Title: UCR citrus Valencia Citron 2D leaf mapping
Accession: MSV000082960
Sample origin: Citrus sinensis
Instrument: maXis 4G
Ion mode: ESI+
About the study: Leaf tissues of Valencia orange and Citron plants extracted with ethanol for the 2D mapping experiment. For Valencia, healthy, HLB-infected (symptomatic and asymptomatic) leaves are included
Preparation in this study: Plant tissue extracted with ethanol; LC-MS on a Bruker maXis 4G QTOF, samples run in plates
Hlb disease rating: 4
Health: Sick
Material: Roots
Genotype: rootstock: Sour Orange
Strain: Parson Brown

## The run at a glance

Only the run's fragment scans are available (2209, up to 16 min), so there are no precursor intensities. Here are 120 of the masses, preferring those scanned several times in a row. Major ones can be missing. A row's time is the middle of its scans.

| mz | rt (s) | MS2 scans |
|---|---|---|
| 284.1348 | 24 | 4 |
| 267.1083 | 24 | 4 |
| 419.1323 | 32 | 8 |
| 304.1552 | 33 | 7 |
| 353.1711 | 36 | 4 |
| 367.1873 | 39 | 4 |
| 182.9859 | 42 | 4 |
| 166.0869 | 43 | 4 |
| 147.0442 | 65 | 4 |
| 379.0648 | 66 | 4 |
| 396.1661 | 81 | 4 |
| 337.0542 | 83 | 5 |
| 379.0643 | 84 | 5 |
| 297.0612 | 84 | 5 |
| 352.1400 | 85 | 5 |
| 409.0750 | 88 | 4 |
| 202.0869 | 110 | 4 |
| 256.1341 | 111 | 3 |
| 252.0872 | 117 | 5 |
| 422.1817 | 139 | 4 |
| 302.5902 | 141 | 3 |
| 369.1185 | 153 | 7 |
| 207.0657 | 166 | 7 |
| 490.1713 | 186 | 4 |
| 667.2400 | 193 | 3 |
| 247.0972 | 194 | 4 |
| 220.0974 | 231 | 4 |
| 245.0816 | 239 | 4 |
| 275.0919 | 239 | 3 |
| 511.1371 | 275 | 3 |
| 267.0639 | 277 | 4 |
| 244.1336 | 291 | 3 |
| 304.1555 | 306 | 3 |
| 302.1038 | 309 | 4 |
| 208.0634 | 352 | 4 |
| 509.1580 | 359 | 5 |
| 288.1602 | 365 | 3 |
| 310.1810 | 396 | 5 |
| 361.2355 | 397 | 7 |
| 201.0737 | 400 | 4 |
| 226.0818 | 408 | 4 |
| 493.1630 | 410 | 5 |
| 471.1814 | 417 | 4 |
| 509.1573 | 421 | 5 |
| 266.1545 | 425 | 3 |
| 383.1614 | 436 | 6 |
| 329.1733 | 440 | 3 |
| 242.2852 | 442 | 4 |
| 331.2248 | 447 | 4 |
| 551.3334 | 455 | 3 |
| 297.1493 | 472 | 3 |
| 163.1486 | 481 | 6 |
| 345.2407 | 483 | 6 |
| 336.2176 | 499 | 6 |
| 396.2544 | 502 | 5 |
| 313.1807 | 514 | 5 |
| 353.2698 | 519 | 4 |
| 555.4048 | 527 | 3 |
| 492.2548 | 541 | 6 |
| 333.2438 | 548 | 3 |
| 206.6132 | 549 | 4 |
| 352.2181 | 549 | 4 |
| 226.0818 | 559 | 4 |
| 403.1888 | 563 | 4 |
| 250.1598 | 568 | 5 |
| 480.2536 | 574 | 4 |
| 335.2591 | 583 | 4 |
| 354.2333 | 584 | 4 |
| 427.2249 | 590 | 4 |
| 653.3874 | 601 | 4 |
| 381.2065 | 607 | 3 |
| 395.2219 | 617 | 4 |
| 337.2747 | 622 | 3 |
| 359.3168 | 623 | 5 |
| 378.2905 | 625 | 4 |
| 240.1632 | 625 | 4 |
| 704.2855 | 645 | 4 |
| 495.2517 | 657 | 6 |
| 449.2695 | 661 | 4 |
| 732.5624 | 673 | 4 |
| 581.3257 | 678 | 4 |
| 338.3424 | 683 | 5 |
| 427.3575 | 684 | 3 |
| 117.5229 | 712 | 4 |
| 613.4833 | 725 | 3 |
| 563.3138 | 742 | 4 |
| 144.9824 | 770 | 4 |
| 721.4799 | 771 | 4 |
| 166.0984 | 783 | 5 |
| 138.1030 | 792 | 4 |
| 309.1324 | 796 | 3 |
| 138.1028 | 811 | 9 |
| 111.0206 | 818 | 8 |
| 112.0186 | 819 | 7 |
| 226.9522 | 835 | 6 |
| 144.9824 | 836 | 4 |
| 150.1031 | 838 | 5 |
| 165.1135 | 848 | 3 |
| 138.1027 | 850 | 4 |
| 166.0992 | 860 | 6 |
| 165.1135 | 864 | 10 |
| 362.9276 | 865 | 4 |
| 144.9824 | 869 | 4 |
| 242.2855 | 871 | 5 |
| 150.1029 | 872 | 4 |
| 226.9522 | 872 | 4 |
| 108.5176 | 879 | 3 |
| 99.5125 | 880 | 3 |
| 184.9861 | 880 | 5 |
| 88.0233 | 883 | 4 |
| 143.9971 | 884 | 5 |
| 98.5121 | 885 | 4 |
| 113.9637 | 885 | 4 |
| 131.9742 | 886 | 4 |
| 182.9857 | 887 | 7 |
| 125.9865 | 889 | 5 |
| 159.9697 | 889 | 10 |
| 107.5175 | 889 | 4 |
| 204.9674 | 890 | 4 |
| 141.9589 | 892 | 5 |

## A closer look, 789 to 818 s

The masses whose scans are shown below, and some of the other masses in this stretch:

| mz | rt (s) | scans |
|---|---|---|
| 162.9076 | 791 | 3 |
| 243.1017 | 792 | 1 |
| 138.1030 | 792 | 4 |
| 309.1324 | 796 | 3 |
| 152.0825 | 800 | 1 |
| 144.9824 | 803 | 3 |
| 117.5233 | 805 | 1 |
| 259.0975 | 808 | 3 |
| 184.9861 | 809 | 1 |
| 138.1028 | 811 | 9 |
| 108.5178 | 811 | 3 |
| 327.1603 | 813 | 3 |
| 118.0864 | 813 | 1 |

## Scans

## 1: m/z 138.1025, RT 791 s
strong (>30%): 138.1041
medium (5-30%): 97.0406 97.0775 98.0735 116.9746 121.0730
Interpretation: Composition C7H12N3+; not identified further. This scan alone may not settle the call.

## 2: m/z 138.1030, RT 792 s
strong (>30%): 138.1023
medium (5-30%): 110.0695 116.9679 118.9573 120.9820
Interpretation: Likely formula C7H11N3 ([M+H]+, ion C7H12N3+).

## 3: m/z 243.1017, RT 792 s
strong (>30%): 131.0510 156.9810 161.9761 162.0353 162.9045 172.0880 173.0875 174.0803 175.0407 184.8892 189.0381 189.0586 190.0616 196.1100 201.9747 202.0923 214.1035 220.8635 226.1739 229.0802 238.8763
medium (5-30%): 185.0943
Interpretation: Tentative composition C15H15O3+. This scan alone may not settle the call. Some main peaks are unassigned, so the spectrum may be mixed.

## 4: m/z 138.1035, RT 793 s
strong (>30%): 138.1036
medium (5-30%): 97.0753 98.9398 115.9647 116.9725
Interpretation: Composition C7H12N3+; not identified further. This scan alone may not settle the call.

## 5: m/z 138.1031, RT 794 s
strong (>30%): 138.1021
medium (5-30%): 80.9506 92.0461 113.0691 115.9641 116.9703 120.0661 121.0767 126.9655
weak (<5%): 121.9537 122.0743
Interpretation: Tentative composition C7H12N3+.

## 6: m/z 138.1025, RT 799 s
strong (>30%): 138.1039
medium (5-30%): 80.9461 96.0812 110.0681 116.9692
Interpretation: Tentative composition C7H12N3+. This scan alone may not settle the call.

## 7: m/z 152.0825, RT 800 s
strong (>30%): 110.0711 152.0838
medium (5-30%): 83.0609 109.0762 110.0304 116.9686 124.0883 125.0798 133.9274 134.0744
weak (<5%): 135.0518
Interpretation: Losses from the precursor: CO to 124.0883, C2H2O to 110.0711, HNCO to 109.0762. By mass alone: 110.0711 C5H8N3+, 109.0762 C6H9N2+, 83.0609 C4H7N2+.

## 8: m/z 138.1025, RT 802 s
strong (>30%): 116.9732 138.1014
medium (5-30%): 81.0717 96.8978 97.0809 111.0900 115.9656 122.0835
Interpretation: Composition C7H12N3+; not identified further. This scan alone may not settle the call.

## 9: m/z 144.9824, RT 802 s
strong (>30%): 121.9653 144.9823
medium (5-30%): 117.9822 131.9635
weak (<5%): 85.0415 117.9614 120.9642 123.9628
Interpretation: Reads as inorganic or metal-containing ion.

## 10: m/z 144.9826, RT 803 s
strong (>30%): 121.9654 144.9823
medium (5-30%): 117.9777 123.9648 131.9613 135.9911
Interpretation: Reads as inorganic or metal-containing ion.

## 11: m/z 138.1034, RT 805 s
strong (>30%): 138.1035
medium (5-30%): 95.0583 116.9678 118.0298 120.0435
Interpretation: Tentative composition C7H12N3+. This scan alone may not settle the call.

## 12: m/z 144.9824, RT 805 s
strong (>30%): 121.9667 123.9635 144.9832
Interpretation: Reads as inorganic or metal-containing ion.

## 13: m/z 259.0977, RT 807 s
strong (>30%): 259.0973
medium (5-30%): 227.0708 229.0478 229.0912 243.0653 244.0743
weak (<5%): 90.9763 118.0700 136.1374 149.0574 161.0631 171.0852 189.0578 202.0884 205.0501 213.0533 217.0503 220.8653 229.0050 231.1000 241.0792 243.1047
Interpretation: Likely formula C15H14O4 ([M+H]+, ion C15H15O4+).

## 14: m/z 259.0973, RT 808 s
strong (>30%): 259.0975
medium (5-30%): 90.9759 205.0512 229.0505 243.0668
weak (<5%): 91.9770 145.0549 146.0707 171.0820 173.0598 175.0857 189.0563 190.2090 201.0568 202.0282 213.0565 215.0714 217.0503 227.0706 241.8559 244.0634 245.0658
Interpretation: Composition C15H15O4+; not identified further.

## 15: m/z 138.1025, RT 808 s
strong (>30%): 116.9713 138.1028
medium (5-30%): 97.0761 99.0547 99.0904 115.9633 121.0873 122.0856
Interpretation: Composition C7H12N3+; not identified further. This scan alone may not settle the call.

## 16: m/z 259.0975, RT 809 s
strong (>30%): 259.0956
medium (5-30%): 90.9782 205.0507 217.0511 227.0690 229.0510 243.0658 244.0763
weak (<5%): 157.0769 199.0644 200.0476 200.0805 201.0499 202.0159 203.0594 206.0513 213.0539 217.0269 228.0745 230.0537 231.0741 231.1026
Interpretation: Likely formula C15H14O4 ([M+H]+, ion C15H15O4+).

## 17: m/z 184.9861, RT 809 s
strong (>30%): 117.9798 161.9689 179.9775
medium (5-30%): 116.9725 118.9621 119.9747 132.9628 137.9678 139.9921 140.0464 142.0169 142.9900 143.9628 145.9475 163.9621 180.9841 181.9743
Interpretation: Reads as inorganic or metal-containing ion.

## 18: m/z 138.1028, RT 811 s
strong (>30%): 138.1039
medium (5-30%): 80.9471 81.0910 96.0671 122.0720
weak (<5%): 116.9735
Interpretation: Likely formula C7H11N3 ([M+H]+, ion C7H12N3+).

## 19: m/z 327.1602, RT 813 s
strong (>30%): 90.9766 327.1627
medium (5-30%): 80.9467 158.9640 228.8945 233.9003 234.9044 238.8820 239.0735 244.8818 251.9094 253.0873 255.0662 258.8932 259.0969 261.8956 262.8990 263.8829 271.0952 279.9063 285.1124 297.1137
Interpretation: Losses from the precursor: C3H6 to 285.1124, C5H8 to 259.0969.

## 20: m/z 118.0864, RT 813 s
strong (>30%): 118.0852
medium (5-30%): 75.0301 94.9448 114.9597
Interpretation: Tentative composition C5H12NO2+.

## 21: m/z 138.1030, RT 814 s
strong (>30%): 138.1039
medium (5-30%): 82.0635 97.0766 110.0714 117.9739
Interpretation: Composition C7H12N3+; not identified further.

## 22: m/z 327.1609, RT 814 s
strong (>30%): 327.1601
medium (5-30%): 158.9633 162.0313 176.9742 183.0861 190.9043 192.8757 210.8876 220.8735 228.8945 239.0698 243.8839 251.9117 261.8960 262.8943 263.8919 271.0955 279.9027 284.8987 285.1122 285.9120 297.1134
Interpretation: Tentative composition C20H23O4+. This scan alone may not settle the call.

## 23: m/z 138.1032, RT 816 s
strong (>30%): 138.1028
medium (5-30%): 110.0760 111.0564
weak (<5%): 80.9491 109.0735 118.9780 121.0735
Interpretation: Tentative composition C7H12N3+.

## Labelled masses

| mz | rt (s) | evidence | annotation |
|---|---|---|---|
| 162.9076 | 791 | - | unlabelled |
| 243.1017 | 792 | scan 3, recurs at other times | tentatively C15H15O3+ (the spectrum may be mixed) (perhaps background, or a peak's tail) |
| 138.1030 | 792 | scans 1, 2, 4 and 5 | probably C7H11N3 [M+H]+ |
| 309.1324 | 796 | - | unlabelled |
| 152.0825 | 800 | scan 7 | unlabelled |
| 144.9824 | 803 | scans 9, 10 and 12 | probably an inorganic or metal-containing ion |
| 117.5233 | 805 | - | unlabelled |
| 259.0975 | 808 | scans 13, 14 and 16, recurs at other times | probably C15H14O4 [M+H]+ (perhaps background, or a peak's tail) |
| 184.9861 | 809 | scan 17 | probably an inorganic or metal-containing ion |
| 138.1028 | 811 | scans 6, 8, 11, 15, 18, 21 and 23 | probably C7H11N3 [M+H]+ |
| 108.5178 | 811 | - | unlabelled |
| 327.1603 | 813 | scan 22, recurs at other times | tentatively C20H23O4+ (perhaps background, or a peak's tail) |
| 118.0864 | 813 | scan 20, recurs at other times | tentatively C5H12NO2+ (perhaps background, or a peak's tail) |